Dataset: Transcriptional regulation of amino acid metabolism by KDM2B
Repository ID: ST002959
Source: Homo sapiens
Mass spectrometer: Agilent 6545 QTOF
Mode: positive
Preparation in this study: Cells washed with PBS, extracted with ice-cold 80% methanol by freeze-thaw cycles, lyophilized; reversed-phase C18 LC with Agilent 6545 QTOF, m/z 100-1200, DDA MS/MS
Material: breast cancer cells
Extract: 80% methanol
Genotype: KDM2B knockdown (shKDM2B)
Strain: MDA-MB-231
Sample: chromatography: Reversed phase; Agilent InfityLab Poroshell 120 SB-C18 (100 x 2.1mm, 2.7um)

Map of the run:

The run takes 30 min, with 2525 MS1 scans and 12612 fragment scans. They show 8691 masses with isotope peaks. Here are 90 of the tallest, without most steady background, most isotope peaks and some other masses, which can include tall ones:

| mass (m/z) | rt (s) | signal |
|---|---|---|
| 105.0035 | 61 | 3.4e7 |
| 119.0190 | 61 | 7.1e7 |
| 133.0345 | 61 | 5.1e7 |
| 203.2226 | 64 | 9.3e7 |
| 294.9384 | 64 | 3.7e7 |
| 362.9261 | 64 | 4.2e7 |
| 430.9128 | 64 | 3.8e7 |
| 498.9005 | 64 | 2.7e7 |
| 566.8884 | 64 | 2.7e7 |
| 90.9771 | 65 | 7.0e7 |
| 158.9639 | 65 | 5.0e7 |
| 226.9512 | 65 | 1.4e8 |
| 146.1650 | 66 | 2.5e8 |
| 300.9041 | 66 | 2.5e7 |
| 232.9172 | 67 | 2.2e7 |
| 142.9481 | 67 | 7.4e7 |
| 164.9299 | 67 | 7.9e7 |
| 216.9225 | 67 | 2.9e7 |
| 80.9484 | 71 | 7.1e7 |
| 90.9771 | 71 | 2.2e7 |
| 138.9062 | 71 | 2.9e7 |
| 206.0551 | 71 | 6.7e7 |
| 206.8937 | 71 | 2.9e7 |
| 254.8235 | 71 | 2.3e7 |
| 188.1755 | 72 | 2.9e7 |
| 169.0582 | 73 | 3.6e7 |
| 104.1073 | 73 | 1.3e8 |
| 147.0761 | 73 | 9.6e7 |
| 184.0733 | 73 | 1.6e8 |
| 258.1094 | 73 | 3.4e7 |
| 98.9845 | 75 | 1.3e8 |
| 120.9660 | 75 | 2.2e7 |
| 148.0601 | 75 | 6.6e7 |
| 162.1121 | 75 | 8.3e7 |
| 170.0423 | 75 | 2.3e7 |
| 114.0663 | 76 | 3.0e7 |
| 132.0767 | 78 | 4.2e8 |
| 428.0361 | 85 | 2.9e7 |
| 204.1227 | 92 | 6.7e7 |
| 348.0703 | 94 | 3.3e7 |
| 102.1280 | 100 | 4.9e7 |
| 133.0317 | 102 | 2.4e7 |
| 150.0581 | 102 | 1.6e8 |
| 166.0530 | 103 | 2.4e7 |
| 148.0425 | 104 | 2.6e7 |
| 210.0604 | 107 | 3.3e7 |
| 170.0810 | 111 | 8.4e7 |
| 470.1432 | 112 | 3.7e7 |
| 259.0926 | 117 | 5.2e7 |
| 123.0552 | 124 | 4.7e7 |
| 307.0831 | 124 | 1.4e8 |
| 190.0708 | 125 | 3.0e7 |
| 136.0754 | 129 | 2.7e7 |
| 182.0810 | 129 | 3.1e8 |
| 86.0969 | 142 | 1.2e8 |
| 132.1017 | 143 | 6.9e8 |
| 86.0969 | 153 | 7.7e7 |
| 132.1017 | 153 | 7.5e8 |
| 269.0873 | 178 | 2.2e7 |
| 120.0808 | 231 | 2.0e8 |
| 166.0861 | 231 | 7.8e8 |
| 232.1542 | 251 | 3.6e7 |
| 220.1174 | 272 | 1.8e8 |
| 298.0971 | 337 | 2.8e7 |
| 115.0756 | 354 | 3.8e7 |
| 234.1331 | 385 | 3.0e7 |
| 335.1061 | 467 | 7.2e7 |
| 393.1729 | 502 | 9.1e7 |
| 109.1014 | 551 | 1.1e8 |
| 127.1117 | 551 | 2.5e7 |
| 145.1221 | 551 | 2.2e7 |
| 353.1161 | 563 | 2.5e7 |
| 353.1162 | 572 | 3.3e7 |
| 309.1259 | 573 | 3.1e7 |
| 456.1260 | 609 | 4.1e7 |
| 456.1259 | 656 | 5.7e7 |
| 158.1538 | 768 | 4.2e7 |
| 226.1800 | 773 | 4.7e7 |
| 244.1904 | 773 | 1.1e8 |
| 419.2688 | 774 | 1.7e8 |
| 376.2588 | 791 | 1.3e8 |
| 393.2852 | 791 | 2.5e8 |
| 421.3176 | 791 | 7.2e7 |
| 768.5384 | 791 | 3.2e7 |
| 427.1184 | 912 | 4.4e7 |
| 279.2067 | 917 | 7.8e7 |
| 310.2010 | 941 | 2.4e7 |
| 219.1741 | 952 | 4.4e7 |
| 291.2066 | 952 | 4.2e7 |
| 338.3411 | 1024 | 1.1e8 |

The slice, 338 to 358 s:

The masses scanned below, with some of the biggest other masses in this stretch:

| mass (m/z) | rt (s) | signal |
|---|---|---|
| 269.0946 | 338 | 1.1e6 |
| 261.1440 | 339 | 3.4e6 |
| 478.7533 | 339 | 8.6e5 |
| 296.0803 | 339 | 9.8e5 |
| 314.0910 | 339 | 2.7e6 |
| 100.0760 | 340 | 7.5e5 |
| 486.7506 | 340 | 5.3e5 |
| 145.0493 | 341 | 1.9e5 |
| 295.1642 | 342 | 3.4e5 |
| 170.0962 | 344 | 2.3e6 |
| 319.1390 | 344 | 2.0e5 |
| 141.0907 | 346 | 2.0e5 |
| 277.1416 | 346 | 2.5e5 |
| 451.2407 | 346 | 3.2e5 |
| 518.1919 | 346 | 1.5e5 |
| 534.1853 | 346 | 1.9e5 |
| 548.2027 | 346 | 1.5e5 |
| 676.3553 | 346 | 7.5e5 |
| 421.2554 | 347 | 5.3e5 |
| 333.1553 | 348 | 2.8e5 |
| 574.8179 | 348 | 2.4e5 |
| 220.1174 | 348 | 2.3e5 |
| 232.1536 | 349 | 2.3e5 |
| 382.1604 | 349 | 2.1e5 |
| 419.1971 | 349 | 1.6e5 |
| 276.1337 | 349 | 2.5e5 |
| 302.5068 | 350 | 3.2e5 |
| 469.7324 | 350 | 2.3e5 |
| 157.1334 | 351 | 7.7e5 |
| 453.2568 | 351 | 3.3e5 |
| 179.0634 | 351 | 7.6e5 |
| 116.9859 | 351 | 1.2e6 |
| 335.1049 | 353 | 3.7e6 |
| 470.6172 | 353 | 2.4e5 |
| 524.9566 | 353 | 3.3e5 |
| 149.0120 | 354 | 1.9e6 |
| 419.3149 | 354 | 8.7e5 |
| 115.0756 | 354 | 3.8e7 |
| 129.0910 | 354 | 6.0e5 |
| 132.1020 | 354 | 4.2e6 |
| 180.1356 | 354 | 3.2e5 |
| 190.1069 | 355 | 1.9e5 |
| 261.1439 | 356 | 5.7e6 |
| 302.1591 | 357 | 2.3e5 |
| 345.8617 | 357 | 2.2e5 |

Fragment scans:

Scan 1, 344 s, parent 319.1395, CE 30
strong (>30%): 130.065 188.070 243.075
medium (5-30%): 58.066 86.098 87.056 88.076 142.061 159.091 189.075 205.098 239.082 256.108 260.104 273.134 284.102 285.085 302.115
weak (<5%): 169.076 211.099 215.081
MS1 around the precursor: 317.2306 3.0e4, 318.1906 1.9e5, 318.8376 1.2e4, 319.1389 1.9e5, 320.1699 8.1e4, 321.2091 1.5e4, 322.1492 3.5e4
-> Likely Asn-Trp, NC(=O)CC(N)C(=O)NC(Cc1c[nH]c2ccccc12)C(=O)O or a close isomer (C15H18N4O4, [M+H]+).
Peak assignments: 302.115 C15H16N3O4+ (NH3 lost); 260.104 C13H14N3O3+ (C2H5NO lost); 239.082 C14H11N2O2+; 215.081 C12H11N2O2+ (C3H8N2O2 lost); 211.099 C12H11N4+ (C3H8O4 lost); 205.098 C11H13N2O2+ (C4H6N2O2 lost); 188.070 C9H8N4O+•; 169.076 C11H9N2+ (C4H10N2O4 lost); 142.061 C5H8N3O2+ (C10H11NO2 lost); 88.076 C4H10NO+; 87.056 C3H7N2O+; 86.098 C5H12N+; 58.066 C3H8N+

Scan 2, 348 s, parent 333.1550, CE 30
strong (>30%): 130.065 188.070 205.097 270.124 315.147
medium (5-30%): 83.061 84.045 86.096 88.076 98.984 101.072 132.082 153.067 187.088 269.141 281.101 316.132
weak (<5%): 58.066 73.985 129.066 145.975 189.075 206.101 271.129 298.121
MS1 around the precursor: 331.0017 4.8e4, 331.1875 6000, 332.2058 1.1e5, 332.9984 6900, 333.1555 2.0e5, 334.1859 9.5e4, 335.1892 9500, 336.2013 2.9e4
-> [M+H]+ of C16H20N4O4; a weak lead is Glutaminyl-tryptophan, NC(=O)CCC(N)C(=O)NC(Cc1c[nH]c2ccccc12)C(=O)O or something close to it. Class: Carboxylic acids and derivatives.
Peak assignments: 315.147 C16H19N4O3+ (H2O lost); 270.124 C15H16N3O2+ (CH5NO2 lost); 269.141 C15H17N4O+ (CH2O2 + H2O lost); 205.097 C11H13N2O2+ (C5H8N2O2 lost); 153.067 C7H9N2O2+ (C9H12N2O2 lost); 132.082 C9H10N+; 130.065 C9H8N+; 101.072 C4H9N2O+; 88.076 C4H10NO+; 86.096 C5H12N+; 84.045 C4H6NO+; 83.061 C4H7N2+

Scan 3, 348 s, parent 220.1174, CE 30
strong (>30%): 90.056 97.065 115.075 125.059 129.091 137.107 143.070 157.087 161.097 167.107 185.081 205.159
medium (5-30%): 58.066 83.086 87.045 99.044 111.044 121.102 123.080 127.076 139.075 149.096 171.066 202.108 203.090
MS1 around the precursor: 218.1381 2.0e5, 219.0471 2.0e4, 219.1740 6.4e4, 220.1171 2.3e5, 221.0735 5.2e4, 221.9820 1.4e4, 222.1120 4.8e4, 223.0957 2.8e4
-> Composition C9H18NO5+; not identified further.
Peak assignments: 202.108 C9H16NO4+ (H2O lost); 185.081 C9H13O4+ (H2O + NH3 lost); 171.066 C8H11O4+; 157.087 C8H13O3+ (CH5NO2 lost); 143.070 C7H11O3+ (C2H7NO2 lost); 139.075 C8H11O2+; 129.091 C7H13O2+ (C2H5NO3 lost); 127.076 C7H11O2+ (C2H7NO3 lost); 125.059 C7H9O2+; 123.080 C8H11O+; 115.075 C6H11O2+ (C3H7NO3 lost); 111.044 C6H7O2+; 99.044 C5H7O2+ (C4H11NO3 lost); 97.065 C6H9O+ (C3H9NO4 lost); 87.045 C4H7O2+ (C5H11NO3 lost); 83.086 C6H11+ (C3H7NO5 lost)

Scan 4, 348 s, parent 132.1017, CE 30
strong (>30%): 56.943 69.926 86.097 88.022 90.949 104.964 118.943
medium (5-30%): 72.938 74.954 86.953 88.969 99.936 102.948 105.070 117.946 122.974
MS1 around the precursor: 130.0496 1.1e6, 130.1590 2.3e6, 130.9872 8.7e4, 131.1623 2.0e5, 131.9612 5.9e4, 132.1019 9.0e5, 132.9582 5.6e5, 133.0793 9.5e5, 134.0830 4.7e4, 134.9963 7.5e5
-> Composition C6H14NO2+; not identified further. Much of the strong signal is not assigned to this ion.

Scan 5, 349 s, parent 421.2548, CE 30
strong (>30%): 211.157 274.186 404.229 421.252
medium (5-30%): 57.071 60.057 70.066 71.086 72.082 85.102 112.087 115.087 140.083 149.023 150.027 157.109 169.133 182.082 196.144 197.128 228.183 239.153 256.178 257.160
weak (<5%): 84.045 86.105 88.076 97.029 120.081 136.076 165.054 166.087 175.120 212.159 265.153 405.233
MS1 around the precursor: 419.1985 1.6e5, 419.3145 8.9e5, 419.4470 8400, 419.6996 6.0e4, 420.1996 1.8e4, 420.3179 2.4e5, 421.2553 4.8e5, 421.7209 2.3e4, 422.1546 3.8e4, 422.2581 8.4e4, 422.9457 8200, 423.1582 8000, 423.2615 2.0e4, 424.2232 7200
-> Fragments with one fitting formula: 166.087 C9H12NO2+, 157.109 C6H13N4O+, 140.083 C6H10N3O+, 136.076 C8H10NO+, 120.081 C8H10N+, 115.087 C5H11N2O+, 112.087 C5H10N3+, 97.029 C5H5O2+, 88.076 C4H10NO+, 85.102 C6H13+, 84.045 C4H6NO+, 71.086 C5H11+.

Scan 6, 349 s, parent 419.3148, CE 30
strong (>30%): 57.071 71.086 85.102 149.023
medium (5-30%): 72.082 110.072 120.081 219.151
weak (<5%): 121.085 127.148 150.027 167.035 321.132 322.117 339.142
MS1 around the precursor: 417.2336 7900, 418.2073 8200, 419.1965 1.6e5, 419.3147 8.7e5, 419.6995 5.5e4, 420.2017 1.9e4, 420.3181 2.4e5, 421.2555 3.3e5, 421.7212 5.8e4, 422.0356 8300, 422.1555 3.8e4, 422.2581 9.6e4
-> Fragments with one fitting formula: 120.081 C8H10N+, 110.072 C5H8N3+, 85.102 C6H13+, 71.086 C5H11+.

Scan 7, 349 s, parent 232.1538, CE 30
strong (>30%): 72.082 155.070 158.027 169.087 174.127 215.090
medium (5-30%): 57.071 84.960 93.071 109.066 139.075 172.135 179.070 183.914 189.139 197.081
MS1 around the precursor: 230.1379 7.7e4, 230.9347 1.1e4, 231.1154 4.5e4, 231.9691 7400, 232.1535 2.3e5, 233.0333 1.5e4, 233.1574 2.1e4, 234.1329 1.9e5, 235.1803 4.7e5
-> Ion formula probably C11H22NO4+.
Peak assignments: 172.135 C9H18NO2+ (C2H4O2 lost); 169.087 C9H13O3+; 155.070 C8H11O3+; 139.075 C8H11O2+; 109.066 C7H9O+; 93.071 C7H9+; 72.082 C4H10N+ (C7H12O4 lost); 57.071 C4H9+ (C7H13NO4 lost)

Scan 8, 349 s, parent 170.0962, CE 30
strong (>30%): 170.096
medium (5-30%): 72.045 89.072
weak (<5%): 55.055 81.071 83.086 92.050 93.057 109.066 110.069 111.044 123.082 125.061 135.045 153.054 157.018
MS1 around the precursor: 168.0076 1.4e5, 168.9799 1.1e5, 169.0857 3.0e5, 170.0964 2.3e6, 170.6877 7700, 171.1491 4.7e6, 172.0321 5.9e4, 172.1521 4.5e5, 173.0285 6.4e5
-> Composition C12H12N+; not identified further.

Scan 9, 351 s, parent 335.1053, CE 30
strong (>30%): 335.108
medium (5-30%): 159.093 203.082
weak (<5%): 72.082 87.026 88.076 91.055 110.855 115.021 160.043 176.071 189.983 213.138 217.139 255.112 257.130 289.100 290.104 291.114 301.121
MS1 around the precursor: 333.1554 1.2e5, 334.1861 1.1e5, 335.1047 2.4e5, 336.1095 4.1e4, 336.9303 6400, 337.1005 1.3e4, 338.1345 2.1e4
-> [M+H]+ of C16H18N2O4S; a weak lead is Penicillin G, CC1(C)SC2C(NC(=O)Cc3ccccc3)C(=O)N2C1C(=O)O or something close to it. Class: Carboxylic acids and derivatives.
Peak assignments: 335.108 C16H19N2O4S+ precursor; 257.130 C15H17N2O2+ (CH2O2S lost); 203.082 C11H11N2O2+ (C5H8O2S lost); 176.071 C10H10NO2+ (C6H9NO2S lost); 160.043 C6H10NO2S+ (C10H9NO2 lost); 159.093 C10H11N2+ (C6H8O4S lost); 115.021 C5H7OS+; 91.055 C7H7+; 87.026 C4H7S+

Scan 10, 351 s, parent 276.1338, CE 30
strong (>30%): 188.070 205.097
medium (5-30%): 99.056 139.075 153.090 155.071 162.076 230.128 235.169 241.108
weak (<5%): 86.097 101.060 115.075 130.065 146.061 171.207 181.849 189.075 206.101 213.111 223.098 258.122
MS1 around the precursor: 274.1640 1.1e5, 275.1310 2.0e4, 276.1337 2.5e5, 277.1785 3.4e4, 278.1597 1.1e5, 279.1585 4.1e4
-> Composition C14H18N3O3+; not identified further.

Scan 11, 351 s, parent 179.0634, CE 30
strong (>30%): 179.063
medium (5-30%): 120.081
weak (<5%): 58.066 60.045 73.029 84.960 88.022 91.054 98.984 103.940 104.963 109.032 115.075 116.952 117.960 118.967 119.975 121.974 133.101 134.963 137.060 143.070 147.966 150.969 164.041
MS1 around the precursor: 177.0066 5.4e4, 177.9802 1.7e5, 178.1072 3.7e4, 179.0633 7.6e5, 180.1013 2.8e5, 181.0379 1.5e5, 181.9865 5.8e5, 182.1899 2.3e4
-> Fragments with one fitting formula: 120.081 C8H10N+, 91.054 C7H7+. Candidate ion formulas, none certain: C9H11N2S+, score 0.37.

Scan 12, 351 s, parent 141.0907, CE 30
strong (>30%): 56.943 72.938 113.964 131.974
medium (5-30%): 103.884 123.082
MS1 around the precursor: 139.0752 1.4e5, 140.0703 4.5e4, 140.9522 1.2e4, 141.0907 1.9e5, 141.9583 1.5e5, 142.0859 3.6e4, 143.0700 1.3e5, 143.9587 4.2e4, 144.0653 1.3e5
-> Ion formula probably C8H13O2+. Much of the strong signal is not assigned to this ion.

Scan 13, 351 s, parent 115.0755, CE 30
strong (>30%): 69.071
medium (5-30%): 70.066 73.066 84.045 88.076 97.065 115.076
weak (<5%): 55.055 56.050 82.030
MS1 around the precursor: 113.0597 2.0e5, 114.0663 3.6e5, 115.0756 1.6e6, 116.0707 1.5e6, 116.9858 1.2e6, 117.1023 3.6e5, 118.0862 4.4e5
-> Neutral losses: H2O to 97.065, C2H2O to 73.066, CH2O2 to 69.071. Fragments with one fitting formula: 97.065 C6H9O+, 73.066 C4H9O+, 69.071 C5H9+.

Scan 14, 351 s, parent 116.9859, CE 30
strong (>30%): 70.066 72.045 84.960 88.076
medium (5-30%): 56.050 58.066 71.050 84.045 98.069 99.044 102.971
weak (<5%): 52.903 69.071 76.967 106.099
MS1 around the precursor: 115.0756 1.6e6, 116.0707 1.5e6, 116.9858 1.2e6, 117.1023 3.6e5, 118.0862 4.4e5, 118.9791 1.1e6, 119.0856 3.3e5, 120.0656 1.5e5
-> Neutral losses: CH4O to 84.960.

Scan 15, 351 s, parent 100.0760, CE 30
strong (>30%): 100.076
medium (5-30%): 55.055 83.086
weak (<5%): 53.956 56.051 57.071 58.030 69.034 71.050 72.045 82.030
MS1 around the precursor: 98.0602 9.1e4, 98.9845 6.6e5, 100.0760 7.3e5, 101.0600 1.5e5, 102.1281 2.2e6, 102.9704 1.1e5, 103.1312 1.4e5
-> Ion formula probably C5H10NO+.
Peak assignments: 100.076 C5H10NO+ precursor; 72.045 C3H6NO+ (C2H4 lost); 71.050 C4H7O+ (CH3N lost); 69.034 C4H5O+ (CH5N lost); 58.030 C2H4NO+ (C3H6 lost); 57.071 C4H9+ (HNCO lost); 56.051 C3H6N+ (C2H4O lost); 55.055 C4H7+ (CH3NO lost)

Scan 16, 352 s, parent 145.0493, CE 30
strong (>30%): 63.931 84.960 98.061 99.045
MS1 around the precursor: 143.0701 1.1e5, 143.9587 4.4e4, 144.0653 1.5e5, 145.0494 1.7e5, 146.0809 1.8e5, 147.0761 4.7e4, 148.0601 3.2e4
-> Composition C6H9O4+; not identified further. Much of the strong signal is not assigned to this ion.

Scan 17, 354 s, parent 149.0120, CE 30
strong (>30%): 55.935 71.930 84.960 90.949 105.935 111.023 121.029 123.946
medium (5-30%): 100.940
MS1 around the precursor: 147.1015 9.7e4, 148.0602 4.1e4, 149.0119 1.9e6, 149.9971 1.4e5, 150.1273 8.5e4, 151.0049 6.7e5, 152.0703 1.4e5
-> Likely inorganic or metal-containing ion.

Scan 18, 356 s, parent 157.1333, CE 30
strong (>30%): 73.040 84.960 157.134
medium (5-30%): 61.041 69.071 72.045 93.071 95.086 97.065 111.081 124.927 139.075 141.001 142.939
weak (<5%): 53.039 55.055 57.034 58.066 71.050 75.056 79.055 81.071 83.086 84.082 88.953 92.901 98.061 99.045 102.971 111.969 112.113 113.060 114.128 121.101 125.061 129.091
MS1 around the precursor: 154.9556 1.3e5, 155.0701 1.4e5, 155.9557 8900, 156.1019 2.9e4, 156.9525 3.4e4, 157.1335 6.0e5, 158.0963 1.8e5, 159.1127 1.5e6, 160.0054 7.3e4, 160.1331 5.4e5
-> Ion C8H17N2O+, likely [M+H]+ of C8H16N2O; structure open.
Peak assignments: 157.134 C8H17N2O+ precursor; 114.128 C7H16N+ (HNCO lost); 112.113 C7H14N+ (CH3NO lost); 111.081 C7H11O+ (CH6N2 lost); 97.065 C6H9O+ (C2H8N2 lost); 95.086 C7H11+ (CH6N2O lost); 93.071 C7H9+; 83.086 C6H11+ (C2H6N2O lost); 81.071 C6H9+ (C2H8N2O lost); 79.055 C6H7+; 75.056 C2H7N2O+ (C6H10 lost); 73.040 C2H5N2O+ (C6H12 lost); 72.045 C3H6NO+ (C5H11N lost); 69.071 C5H9+ (C3H8N2O lost); 58.066 C3H8N+ (C5H9NO lost); 55.055 C4H7+ (C4H10N2O lost)

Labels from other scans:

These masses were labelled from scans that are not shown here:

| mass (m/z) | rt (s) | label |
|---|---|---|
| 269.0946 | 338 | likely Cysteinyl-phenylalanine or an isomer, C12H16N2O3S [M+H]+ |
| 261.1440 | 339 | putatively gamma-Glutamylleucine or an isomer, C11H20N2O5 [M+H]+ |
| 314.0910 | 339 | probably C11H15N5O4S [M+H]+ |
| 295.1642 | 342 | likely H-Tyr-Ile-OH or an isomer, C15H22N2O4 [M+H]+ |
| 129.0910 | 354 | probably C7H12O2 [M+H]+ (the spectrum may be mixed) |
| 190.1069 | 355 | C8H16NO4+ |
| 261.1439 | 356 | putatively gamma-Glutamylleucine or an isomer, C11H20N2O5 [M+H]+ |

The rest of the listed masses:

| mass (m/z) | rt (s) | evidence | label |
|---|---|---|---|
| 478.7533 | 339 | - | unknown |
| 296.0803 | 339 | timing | probably [M+H-H2O]+ of the molecule that gives 314.0910 (C11H15N5O4S) |
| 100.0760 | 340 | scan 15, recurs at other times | tentatively C5H10NO+ (perhaps background, or a peak's tail) |
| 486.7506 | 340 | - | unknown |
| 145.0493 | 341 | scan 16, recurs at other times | probably C6H9O4+ (the spectrum may be mixed) (perhaps background, or a peak's tail) |
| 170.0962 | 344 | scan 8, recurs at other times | probably C12H12N+ (perhaps background, or a peak's tail) |
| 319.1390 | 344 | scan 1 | likely Asn-Trp or an isomer, C15H18N4O4 [M+H]+ |
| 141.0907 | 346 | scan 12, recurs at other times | tentatively C8H13O2+ (the spectrum may be mixed) (perhaps background, or a peak's tail) |
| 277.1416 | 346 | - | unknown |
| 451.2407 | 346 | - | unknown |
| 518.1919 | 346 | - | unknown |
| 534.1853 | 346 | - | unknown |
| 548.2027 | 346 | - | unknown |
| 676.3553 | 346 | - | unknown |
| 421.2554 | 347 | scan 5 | unknown |
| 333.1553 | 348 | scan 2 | tentatively Glutaminyl-tryptophan or an isomer, C16H20N4O4 [M+H]+ |
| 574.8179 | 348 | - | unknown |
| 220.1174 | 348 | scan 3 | C9H18NO5+ |
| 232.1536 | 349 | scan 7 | tentatively C11H22NO4+ |
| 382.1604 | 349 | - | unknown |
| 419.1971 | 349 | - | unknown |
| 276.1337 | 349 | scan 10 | probably C14H18N3O3+ |
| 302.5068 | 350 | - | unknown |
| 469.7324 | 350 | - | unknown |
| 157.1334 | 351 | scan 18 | probably C8H16N2O [M+H]+ |
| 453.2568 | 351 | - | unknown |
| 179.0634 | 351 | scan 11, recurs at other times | unknown (perhaps background, or a peak's tail) |
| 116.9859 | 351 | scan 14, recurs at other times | unknown (perhaps background, or a peak's tail) |
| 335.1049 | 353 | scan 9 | tentatively Penicillin G or an isomer, C16H18N2O4S [M+H]+ |
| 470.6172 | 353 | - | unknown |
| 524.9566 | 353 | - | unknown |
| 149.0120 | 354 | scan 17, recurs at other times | probably an inorganic or metal-containing ion (perhaps background, or a peak's tail) |
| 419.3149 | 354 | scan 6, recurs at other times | unknown (perhaps background, or a peak's tail) |
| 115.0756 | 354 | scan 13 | unknown |
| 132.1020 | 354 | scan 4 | probably C6H14NO2+ (the spectrum may be mixed) |
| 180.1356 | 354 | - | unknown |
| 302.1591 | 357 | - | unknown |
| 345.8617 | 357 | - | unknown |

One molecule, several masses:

- At 339 s, 2 masses probably come from one molecule, C11H15N5O4S: 314.0910 [M+H]+ and 296.0803 [M+H-H2O]+.